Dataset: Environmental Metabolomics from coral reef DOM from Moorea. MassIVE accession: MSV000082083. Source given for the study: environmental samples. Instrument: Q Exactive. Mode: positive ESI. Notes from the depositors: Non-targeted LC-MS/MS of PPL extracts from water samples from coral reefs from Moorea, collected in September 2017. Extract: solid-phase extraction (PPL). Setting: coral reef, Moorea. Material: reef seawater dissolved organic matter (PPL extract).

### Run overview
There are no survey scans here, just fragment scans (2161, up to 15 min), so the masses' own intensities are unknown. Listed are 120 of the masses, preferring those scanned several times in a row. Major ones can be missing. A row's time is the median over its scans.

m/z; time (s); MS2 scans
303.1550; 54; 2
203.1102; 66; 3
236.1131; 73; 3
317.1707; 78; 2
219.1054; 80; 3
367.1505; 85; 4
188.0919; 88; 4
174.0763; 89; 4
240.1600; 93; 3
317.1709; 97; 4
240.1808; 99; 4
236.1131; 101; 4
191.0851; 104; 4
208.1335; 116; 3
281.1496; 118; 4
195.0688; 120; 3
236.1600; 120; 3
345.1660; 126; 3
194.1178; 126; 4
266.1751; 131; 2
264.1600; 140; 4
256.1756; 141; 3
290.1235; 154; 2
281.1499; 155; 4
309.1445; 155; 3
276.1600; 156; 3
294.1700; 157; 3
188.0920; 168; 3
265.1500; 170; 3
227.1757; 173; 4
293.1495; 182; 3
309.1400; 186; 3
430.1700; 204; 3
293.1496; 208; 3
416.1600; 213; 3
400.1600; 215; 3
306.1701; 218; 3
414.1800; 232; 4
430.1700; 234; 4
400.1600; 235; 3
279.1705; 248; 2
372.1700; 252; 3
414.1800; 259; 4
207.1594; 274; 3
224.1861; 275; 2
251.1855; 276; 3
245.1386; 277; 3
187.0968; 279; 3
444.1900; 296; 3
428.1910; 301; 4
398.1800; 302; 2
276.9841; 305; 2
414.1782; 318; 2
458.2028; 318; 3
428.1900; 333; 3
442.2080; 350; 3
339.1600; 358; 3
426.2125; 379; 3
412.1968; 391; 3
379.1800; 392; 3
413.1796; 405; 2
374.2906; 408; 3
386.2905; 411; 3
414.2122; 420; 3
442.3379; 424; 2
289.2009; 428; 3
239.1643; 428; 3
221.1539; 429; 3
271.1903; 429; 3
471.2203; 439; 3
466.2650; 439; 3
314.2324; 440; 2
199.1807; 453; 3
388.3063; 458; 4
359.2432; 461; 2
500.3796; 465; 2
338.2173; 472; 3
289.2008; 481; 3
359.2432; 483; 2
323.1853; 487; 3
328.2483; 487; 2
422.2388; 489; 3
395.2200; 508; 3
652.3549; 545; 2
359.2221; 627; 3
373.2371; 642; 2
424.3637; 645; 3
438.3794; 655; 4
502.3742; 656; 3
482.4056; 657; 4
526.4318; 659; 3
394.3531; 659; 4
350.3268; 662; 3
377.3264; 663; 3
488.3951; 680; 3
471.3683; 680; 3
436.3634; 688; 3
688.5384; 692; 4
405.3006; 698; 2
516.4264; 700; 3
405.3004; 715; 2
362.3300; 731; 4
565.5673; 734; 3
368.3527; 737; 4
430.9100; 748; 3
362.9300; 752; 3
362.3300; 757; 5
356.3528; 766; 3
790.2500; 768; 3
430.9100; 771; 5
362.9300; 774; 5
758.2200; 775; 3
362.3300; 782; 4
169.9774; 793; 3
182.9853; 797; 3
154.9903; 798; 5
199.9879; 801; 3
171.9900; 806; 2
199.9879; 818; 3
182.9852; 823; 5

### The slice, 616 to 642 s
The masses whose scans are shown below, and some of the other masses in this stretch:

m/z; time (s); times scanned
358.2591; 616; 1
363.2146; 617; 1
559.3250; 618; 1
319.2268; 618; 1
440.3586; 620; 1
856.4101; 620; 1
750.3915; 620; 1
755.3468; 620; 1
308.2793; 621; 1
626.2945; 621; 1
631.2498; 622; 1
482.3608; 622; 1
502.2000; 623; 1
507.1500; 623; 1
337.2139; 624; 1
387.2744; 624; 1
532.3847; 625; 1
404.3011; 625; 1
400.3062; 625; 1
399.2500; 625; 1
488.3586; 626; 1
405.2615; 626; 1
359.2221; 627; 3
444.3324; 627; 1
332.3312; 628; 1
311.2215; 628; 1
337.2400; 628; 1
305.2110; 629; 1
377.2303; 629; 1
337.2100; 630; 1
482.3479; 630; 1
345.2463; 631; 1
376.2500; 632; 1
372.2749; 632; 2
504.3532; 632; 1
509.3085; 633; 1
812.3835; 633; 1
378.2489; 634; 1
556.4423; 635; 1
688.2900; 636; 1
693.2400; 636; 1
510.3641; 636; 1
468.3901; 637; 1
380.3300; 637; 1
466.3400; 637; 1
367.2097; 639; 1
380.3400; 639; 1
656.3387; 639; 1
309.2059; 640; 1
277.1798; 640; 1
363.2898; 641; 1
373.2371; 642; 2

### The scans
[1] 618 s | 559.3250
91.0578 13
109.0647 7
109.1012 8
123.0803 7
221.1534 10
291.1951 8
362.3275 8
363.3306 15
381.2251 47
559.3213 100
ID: Small ions: 123.0803 C8H11O+, 109.1012 C8H13+, 109.0647 C7H9O+. No formula scored well. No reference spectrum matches.

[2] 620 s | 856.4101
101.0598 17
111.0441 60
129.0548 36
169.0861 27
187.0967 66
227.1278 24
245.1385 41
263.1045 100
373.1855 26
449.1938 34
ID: Small ions: 169.0861 C9H13O3+, 129.0548 C6H9O3+, 111.0441 C6H7O2+, 101.0598 C5H9O2+. No formula scored well. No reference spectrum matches.

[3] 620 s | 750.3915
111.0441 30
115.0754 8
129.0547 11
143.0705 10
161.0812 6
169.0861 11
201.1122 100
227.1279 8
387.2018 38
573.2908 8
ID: Likely formula C35H56O16 ([M+NH4]+, ion C35H60NO16+). Likely class: Carboxylic acids and derivatives.
Assigned peaks: 111.0441 C6H7O2+ | 115.0754 C6H11O2+ | 129.0547 C6H9O3+ | 143.0705 C7H11O3+ | 161.0812 C7H13O4+ | 169.0861 C9H13O3+ | 201.1122 C10H17O4+ | 227.1279 C12H19O4+ | 387.2018 C19H31O8+ | 573.2908 C28H45O12+

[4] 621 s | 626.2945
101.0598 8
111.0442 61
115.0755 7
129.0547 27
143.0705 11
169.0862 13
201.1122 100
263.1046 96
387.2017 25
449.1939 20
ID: Tentative composition C28H49ClNO12+.
Assigned peaks: 101.0598 C5H9O2+ | 111.0442 C6H7O2+ | 115.0755 C6H11O2+ | 129.0547 C6H9O3+ | 143.0705 C7H11O3+ | 169.0862 C9H13O3+ | 201.1122 C10H17O4+ | 263.1046 C12H20ClO4+ | 387.2017 C19H31O8+ | 449.1939 C21H34ClO8+

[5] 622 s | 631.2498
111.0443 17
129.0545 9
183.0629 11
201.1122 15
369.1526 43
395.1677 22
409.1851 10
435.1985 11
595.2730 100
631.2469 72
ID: Tentative composition C28H45ClNaO12+.
Assigned peaks: 111.0443 C6H7O2+ | 129.0545 C6H9O3+ | 183.0629 C7H12NaO4+ | 201.1122 C10H17O4+ | 369.1526 C16H26NaO8+ | 395.1677 C18H28NaO8+ | 409.1851 C21H29O8+ | 595.2730 C28H44NaO12+ (loss of HCl) | 631.2469 C28H45ClNaO12+ precursor

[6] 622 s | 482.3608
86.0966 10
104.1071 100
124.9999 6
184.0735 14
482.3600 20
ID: Probably LPC O-16:0, C24H52NO6P, as [M+H]+.
Assigned peaks: 86.0966 C5H12N+ | 104.1071 C5H14NO+ | 124.9999 C2H6O4P+ | 184.0735 C5H15NO4P+ | 482.3600 C24H53NO6P+ precursor

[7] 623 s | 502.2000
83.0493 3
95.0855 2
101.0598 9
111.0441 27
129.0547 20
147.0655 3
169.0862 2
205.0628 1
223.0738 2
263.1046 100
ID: Small ions: 129.0547 C6H9O3+, 111.0441 C6H7O2+, 101.0598 C5H9O2+. Candidate ion formulas, none certain: C26H33NO7P+, score 0.23. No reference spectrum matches.

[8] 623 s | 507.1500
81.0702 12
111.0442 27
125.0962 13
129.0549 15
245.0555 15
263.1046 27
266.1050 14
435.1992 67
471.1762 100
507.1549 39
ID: Small ions: 129.0549 C6H9O3+, 125.0962 C8H13O+, 111.0442 C6H7O2+, 81.0702 C6H9+. No formula scored well. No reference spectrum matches.

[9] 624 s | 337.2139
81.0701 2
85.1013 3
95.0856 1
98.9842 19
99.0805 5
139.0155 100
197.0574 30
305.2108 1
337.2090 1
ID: Tentative composition C16H34O5P+. Another ion of the same compound would help confirm this.
Assigned peaks: 98.9842 H4O4P+ | 99.0805 C6H11O+ | 139.0155 C3H8O4P+ | 197.0574 C6H14O5P+

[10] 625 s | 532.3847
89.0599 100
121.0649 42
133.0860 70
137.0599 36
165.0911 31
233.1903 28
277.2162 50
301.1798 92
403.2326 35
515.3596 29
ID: Likely formula C28H50O8 ([M+NH4]+, ion C28H54NO8+).
Assigned peaks: 121.0649 C8H9O+ | 137.0599 C8H9O2+ | 165.0911 C10H13O2+ | 233.1903 C16H25O+ | 277.2162 C18H29O2+ | 403.2326 C20H35O8+ | 515.3596 C28H51O8+ (loss of NH3)
Possible structures for C28H50O8 [M+NH4]+ (probability): CC(C)(C)CC(C)(C)c1ccc(OCCOCCOCCOCCOCCOCCOCCO)cc1, p=0.46 | not listed, p=0.54

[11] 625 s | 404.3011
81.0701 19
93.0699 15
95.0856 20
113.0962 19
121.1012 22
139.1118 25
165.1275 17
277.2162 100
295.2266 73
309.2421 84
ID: Likely formula C21H38O6 ([M+NH4]+, ion C21H42NO6+).
Assigned peaks: 81.0701 C6H9+ | 93.0699 C7H9+ | 95.0856 C7H11+ | 113.0962 C7H13O+ | 121.1012 C9H13+ | 139.1118 C9H15O+ | 165.1275 C11H17O+ | 277.2162 C18H29O2+ | 295.2266 C18H31O3+ | 309.2421 C19H33O3+

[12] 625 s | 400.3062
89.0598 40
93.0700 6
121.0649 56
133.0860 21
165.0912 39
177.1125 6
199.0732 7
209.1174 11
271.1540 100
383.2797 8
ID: Likely Triton X-45(n=4), CC(C)(C)CC(C)(C)c1ccc(OCCOCCOCCOCCO)cc1 (C22H38O5, [M+NH4]+). Likely class: Benzene and substituted derivatives.
Assigned peaks: 93.0700 C7H9+ | 121.0649 C8H9O+ | 165.0912 C10H13O2+ | 209.1174 C12H17O3+ | 271.1540 C14H23O5+ (*c1ccc(OCCOCCOCCOCCO)cc1) | 383.2797 C22H39O5+ (loss of NH3)
Possible structures for C22H38O5 [M+NH4]+ (probability): Triton X-45(n=4), CC(C)(C)CC(C)(C)c1ccc(OCCOCCOCCOCCO)cc1, p=0.79 | not listed, p=0.21

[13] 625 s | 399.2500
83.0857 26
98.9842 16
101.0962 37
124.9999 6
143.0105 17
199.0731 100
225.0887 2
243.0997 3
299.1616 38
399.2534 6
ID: C18H39O7P, seen as [M+H]+. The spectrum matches Tri(butoxyethyl)phosphate, CCCCOCCOP(=O)(OCCOCCCC)OCCOCCCC (MSI level 2). Belongs to Organic phosphoric acids and derivatives.
Assigned peaks: 83.0857 C6H11+ | 98.9842 H4O4P+ | 101.0962 C6H13O+ (*CCOCCCC) | 124.9999 C2H6O4P+ | 143.0105 C2H8O5P+ | 199.0731 C6H16O5P+ | 225.0887 C8H18O5P+ | 243.0997 C8H20O6P+ | 299.1616 C12H28O6P+ (*OP(=O)(OCCOCCCC)OCCOCCCC) | 399.2534 C18H40O7P+ precursor

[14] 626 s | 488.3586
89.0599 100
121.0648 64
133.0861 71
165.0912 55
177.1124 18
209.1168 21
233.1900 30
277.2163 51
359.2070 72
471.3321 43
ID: Tentatively CC(C)(C)CC(C)(C)c1ccc(OCCOCCOCCOCCOCCOCCO)cc1 (C26H46O7, [M+NH4]+). Likely class: Benzene and substituted derivatives.
Assigned peaks: 121.0648 C8H9O+ | 165.0912 C10H13O2+ | 209.1168 C12H17O3+ | 233.1900 C16H25O+ | 359.2070 C18H31O7+ | 471.3321 C26H47O7+ (loss of NH3)
Possible structures for C26H46O7 [M+NH4]+ (probability): CC(C)(C)CC(C)(C)c1ccc(OCCOCCOCCOCCOCCOCCO)cc1, p=0.51 | not listed, p=0.49

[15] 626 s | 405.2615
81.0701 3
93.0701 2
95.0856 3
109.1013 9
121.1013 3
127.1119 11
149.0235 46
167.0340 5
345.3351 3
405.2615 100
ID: Comes out with scan 12, and the two masses fit one molecule, C22H38O5, as [M+NH4]+ there and [M+Na]+ here. Tentatively Triton X-45(n=4), CC(C)(C)CC(C)(C)c1ccc(OCCOCCOCCOCCO)cc1 (C22H38O5, [M+Na]+). Another ion of the same compound would help confirm this.
Assigned peaks: 81.0701 C6H9+ | 93.0701 C7H9+ | 95.0856 C7H11+ | 109.1013 C8H13+ | 121.1013 C9H13+ | 127.1119 C8H15O+ | 149.0235 C8H5O3+ | 167.0340 C8H7O4+ | 405.2615 C22H38NaO5+ precursor

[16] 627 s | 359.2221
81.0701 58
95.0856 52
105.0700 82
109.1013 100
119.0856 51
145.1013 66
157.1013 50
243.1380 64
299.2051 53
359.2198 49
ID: The ion is C22H31O4+.
Assigned peaks: 81.0701 C6H9+ | 95.0856 C7H11+ | 105.0700 C8H9+ | 109.1013 C8H13+ | 119.0856 C9H11+ | 145.1013 C11H13+ | 157.1013 C12H13+ | 243.1380 C16H19O2+ | 359.2198 C22H31O4+ precursor

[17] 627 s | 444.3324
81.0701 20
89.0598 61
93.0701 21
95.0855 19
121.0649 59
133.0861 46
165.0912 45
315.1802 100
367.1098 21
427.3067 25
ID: Tentatively CC(C)(C)CC(C)(C)c1ccc(OCCOCCOCCOCCOCCO)cc1 (C24H42O6, [M+NH4]+).
Assigned peaks: 81.0701 C6H9+ | 93.0701 C7H9+ | 95.0855 C7H11+ | 121.0649 C8H9O+ | 165.0912 C10H13O2+ | 315.1802 C16H27O6+ | 427.3067 C24H43O6+ (loss of NH3)
Possible structures for C24H42O6 [M+NH4]+ (probability): CC(C)(C)CC(C)(C)c1ccc(OCCOCCOCCOCCOCCO)cc1, p=0.51 | not listed, p=0.49

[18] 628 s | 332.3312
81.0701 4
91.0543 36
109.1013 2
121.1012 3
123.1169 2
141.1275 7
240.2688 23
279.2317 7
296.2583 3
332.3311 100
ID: Tentatively Benzyl-dimethyl-tetradecylammonium, CCCCCCCCCCCCCC[N+](C)(C)Cc1ccccc1 or a related isomer (C23H42N, [M]+). Likely class: Benzene and substituted derivatives.
Assigned peaks: 81.0701 C6H9+ | 91.0543 C7H7+ | 109.1013 C8H13+ | 121.1012 C9H13+ | 123.1169 C9H15+ | 240.2688 C16H34N+ (loss of C7H8) | 332.3311 C23H42N+ precursor

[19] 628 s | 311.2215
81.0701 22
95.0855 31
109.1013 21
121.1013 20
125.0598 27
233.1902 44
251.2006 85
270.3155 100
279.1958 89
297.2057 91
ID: Likely formula C18H30O4 ([M+H]+, ion C18H31O4+).
Assigned peaks: 81.0701 C6H9+ | 95.0855 C7H11+ | 109.1013 C8H13+ | 121.1013 C9H13+ | 125.0598 C7H9O2+ | 233.1902 C16H25O+ (loss of C2H6O3) | 251.2006 C16H27O2+ (loss of C2H4O2) | 279.1958 C17H27O3+ (loss of CH4O) | 297.2057 C17H29O4+ (loss of CH2)

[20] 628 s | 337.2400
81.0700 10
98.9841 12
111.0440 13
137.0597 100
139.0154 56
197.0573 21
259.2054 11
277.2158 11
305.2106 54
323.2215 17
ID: Small ions: 111.0440 C6H7O2+, 81.0700 C6H9+. No formula scored well. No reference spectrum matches.

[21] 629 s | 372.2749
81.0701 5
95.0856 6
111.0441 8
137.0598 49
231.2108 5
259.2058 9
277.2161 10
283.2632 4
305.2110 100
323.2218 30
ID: The ion is C20H38NO5+.
Assigned peaks: 81.0701 C6H9+ | 95.0856 C7H11+ | 111.0441 C6H7O2+ | 137.0598 C8H9O2+ | 231.2108 C17H27+ | 259.2058 C18H27O+ | 277.2161 C18H29O2+ | 305.2110 C19H29O3+ | 323.2218 C19H31O4+

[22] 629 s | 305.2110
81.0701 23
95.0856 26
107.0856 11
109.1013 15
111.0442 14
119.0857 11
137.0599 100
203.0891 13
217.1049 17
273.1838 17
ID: The ion is C19H29O3+.
Assigned peaks: 81.0701 C6H9+ | 95.0856 C7H11+ | 107.0856 C8H11+ | 109.1013 C8H13+ | 111.0442 C6H7O2+ | 119.0857 C9H11+ | 137.0599 C8H9O2+

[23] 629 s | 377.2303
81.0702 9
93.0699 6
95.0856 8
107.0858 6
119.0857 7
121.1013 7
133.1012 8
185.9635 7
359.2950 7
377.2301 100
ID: Tentative composition C20H34NaO5+.
Assigned peaks: 81.0702 C6H9+ | 93.0699 C7H9+ | 95.0856 C7H11+ | 107.0858 C8H11+ | 119.0857 C9H11+ | 121.1013 C9H13+ | 133.1012 C10H13+ | 377.2301 C20H34NaO5+ precursor

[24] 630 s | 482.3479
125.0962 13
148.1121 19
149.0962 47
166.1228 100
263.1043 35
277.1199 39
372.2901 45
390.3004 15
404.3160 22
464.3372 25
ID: The ion is C27H48NO6+.
Assigned peaks: 125.0962 C8H13O+ | 148.1121 C10H14N+ | 149.0962 C10H13O+ | 166.1228 C10H16NO+ | 372.2901 C24H38NO2+ | 390.3004 C24H40NO3+ (loss of C3H8O3) | 404.3160 C25H42NO3+ (loss of C2H6O3) | 464.3372 C27H46NO5+ (loss of H2O)

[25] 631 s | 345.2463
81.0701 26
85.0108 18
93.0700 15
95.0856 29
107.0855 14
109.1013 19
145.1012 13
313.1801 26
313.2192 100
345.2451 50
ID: Precursor loses CH4O to 313.2192. Small ions: 145.1012 C11H13+, 109.1013 C8H13+, 107.0855 C8H11+, 95.0856 C7H11+, 93.0700 C7H9+, 81.0701 C6H9+. Candidate ion formulas, none certain: C19H37O3S+, score 0.48. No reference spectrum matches.

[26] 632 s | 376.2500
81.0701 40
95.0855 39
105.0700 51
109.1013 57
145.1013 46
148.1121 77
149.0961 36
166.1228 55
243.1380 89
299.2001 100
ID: The ion is C22H34NO4+.
Assigned peaks: 81.0701 C6H9+ | 95.0855 C7H11+ | 105.0700 C8H9+ | 109.1013 C8H13+ | 145.1013 C11H13+ | 149.0961 C10H13O+ | 166.1228 C10H16NO+ | 243.1380 C16H19O2+ | 299.2001 C20H27O2+ (loss of C2H7NO2)

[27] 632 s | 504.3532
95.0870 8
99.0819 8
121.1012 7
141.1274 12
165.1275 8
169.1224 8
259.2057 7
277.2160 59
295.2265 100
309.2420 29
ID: Likely formula C26H46O8 ([M+NH4]+, ion C26H50NO8+).
Assigned peaks: 121.1012 C9H13+ | 141.1274 C9H17O+ | 165.1275 C11H17O+ | 169.1224 C10H17O2+ | 259.2057 C18H27O+ | 277.2160 C18H29O2+ | 295.2265 C18H31O3+ | 309.2420 C19H33O3+

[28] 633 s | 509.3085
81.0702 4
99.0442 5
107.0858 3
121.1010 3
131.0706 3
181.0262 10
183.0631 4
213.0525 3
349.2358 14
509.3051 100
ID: Comes out with scan 27, and together they fit one molecule, C26H46O8, as [M+NH4]+ there and [M+Na]+ here. Without that clue: Small ions: 131.0706 C6H11O3+, 121.1010 C9H13+, 107.0858 C8H11+, 99.0442 C5H7O2+, 81.0702 C6H9+. Candidate ion formulas, none certain: C26H46NaO8+, score 0.21. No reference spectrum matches.

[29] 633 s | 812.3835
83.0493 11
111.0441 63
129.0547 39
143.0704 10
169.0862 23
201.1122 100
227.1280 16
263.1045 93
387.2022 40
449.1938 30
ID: Small ions: 169.0862 C9H13O3+, 143.0704 C7H11O3+, 129.0547 C6H9O3+, 111.0441 C6H7O2+, 83.0493 C5H7O+. No formula scored well. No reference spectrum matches.

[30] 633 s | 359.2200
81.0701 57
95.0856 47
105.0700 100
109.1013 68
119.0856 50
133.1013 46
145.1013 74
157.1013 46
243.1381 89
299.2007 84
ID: Small ions: 157.1013 C12H13+, 145.1013 C11H13+, 133.1013 C10H13+, 119.0856 C9H11+, 109.1013 C8H13+, 105.0700 C8H9+, 95.0856 C7H11+, 81.0701 C6H9+. No formula scored well. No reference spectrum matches.

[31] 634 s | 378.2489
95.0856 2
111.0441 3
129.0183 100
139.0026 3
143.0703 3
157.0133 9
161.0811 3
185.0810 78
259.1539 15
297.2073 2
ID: [M+NH4]+, C18H32O7, CCCCOC(=O)CC(O)(CC(=O)OCCCC)C(=O)OCCCC, Tributyl citrate [level 2].
Assigned peaks: 129.0183 C5H5O4+ | 157.0133 C6H5O5+ | 185.0810 C9H13O4+ | 259.1539 C13H23O5+

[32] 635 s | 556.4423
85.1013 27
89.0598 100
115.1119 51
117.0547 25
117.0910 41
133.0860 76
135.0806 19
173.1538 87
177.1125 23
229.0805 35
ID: Likely formula C28H58O9 ([M+NH4]+, ion C28H62NO9+). Likely class: Organooxygen compounds.
Assigned peaks: 85.1013 C6H13+ | 89.0598 C4H9O2+ | 115.1119 C7H15O+ | 117.0547 C5H9O3+ | 117.0910 C6H13O2+ | 133.0860 C6H13O3+ | 135.0806 C9H11O+ | 173.1538 C10H21O2+ | 177.1125 C8H17O4+

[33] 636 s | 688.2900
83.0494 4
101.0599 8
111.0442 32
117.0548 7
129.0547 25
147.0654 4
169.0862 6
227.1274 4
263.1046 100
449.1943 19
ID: Small ions: 169.0862 C9H13O3+, 129.0547 C6H9O3+, 117.0548 C5H9O3+, 111.0442 C6H7O2+, 101.0599 C5H9O2+. Candidate ion formulas, none certain: C28H47N3NaO15+, score 0.08. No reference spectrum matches.

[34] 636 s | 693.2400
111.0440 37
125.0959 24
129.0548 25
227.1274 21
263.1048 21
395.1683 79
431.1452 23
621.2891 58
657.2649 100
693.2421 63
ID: Precursor loses HCl to 657.2649. Small ions: 129.0548 C6H9O3+, 125.0959 C8H13O+, 111.0440 C6H7O2+. No formula scored well. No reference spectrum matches.

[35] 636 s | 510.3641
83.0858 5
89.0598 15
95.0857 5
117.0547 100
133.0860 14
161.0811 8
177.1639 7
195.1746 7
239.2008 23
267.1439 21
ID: Likely formula C25H48O9 ([M+NH4]+, ion C25H52NO9+).
Assigned peaks: 83.0858 C6H11+ | 89.0598 C4H9O2+ | 95.0857 C7H11+ | 117.0547 C5H9O3+ | 133.0860 C6H13O3+ | 161.0811 C7H13O4+ | 177.1639 C13H21+ | 195.1746 C13H23O+ | 239.2008 C15H27O2+ | 267.1439 C11H23O7+

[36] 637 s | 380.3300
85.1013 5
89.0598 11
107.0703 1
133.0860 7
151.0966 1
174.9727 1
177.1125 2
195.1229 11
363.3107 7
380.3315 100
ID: Small ions: 151.0966 C6H15O4+, 133.0860 C6H13O3+, 107.0703 C4H11O3+, 89.0598 C4H9O2+, 85.1013 C6H13+. No formula scored well. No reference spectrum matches.

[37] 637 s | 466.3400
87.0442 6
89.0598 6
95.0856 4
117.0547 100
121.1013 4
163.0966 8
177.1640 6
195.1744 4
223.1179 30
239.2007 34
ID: Likely formula C23H44O8 ([M+NH4]+, ion C23H48NO8+).
Assigned peaks: 87.0442 C4H7O2+ | 89.0598 C4H9O2+ | 95.0856 C7H11+ | 117.0547 C5H9O3+ | 163.0966 C7H15O4+ | 177.1640 C13H21+ | 195.1744 C13H23O+ | 223.1179 C9H19O6+ | 239.2007 C15H27O2+

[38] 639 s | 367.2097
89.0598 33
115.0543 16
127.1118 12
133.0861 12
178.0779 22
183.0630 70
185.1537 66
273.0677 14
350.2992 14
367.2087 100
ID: Likely formula C18H32O6 ([M+Na]+, ion C18H32NaO6+).
Assigned peaks: 89.0598 C4H9O2+ | 115.0543 C9H7+ | 127.1118 C8H15O+ | 133.0861 C6H13O3+ | 183.0630 C7H12NaO4+ | 185.1537 C11H21O2+ | 367.2087 C18H32NaO6+ precursor

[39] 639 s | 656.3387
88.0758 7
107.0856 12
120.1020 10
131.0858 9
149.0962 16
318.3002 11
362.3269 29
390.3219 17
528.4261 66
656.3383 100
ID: Small ions: 149.0962 C10H13O+, 131.0858 C10H11+, 120.1020 C5H14NO2+, 107.0856 C8H11+, 88.0758 C4H10NO+. No formula scored well. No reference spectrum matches.

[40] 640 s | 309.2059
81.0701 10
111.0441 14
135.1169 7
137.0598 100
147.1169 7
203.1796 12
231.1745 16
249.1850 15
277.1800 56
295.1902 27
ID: Likely formula C18H28O4 ([M+H]+, ion C18H29O4+).
Assigned peaks: 81.0701 C6H9+ | 111.0441 C6H7O2+ | 135.1169 C10H15+ | 137.0598 C8H9O2+ | 147.1169 C11H15+ | 203.1796 C15H23+ | 231.1745 C16H23O+ (loss of C2H6O3) | 249.1850 C16H25O2+ (loss of C2H4O2) | 277.1800 C17H25O3+ (loss of CH4O) | 295.1902 C17H27O4+ (loss of CH2)

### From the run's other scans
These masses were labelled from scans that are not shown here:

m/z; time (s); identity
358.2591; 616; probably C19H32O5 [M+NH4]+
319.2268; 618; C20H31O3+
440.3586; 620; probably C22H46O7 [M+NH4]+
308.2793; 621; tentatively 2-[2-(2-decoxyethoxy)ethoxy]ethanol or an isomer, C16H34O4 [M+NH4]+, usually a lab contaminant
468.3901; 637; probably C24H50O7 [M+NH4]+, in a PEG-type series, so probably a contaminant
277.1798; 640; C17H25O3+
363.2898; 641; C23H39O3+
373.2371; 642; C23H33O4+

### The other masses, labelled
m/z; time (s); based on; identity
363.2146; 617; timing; probably [M+Na]+ of the molecule that gives 358.2591 (C19H32O5)
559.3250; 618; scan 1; unknown
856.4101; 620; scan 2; unknown
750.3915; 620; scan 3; probably C35H56O16 [M+NH4]+
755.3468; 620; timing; probably [M+Na]+ of the molecule that gives 750.3915 (C35H56O16)
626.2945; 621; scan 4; tentatively C28H49ClNO12+
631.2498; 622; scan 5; tentatively C28H45ClNaO12+
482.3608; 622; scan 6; likely LPC O-16:0, C24H52NO6P [M+H]+
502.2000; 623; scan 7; unknown
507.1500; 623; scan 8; unknown
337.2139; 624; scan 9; tentatively C16H34O5P+
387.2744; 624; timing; probably [M+H]+ of the molecule that gives 404.3011 (C21H38O6)
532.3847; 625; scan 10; probably C28H50O8 [M+NH4]+
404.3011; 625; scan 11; probably C21H38O6 [M+NH4]+
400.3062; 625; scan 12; likely Triton X-45(n=4), C22H38O5 [M+NH4]+, usually a lab contaminant
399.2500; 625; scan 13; putatively Tri(butoxyethyl)phosphate, C18H39O7P [M+H]+, usually a lab contaminant
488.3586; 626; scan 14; tentatively CC(C)(C)CC(C)(C)c1ccc(OCCOCCOCCOCCOCCOCCO)cc1, C26H46O7 [M+NH4]+, usually a lab contaminant
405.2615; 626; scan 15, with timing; probably [M+Na]+ of the molecule that gives 400.3062 (likely Triton X-45(n=4)), usually a lab contaminant
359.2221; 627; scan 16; C22H31O4+
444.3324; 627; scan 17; tentatively CC(C)(C)CC(C)(C)c1ccc(OCCOCCOCCOCCOCCO)cc1, C24H42O6 [M+NH4]+, usually a lab contaminant
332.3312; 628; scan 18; tentatively Benzyl-dimethyl-tetradecylammonium or an isomer, C23H42N [M]+, usually a lab contaminant
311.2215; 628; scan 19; probably C18H30O4 [M+H]+
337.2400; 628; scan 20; unknown
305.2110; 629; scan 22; C19H29O3+
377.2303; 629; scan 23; tentatively C20H34NaO5+
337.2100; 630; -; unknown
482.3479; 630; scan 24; C27H48NO6+
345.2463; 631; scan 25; unknown
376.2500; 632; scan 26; C22H34NO4+
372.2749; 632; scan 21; C20H38NO5+
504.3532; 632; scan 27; probably C26H46O8 [M+NH4]+
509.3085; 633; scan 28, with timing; probably [M+Na]+ of the molecule that gives 504.3532 (C26H46O8)
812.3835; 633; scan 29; unknown
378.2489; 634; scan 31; putatively Tributyl citrate, C18H32O7 [M+NH4]+, usually a lab contaminant
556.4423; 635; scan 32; probably C28H58O9 [M+NH4]+, in a PEG-type series, so probably a contaminant
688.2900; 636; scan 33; unknown
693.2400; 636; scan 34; unknown
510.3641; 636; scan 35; probably C25H48O9 [M+NH4]+
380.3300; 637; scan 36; unknown
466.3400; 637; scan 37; probably C23H44O8 [M+NH4]+
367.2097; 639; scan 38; probably C18H32O6 [M+Na]+
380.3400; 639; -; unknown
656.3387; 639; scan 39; unknown
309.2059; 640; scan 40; probably C18H28O4 [M+H]+

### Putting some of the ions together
- At 616 s, 2 masses probably come from one molecule, C19H32O5: 358.2591 [M+NH4]+ and 363.2146 [M+Na]+.
- At 620 s, 2 masses probably come from one molecule, C35H56O16: 750.3915 [M+NH4]+ and 755.3468 [M+Na]+.
- At 625 s, 2 masses probably come from one molecule, C21H38O6: 404.3011 [M+NH4]+ and 387.2744 [M+H]+.
- At 625 s, 2 masses probably come from one molecule, likely Triton X-45(n=4) (C22H38O5), usually a lab contaminant: 400.3062 [M+NH4]+ and 405.2615 [M+Na]+.
- At 632 s, 2 masses probably come from one molecule, C26H46O8: 504.3532 [M+NH4]+ and 509.3085 [M+Na]+.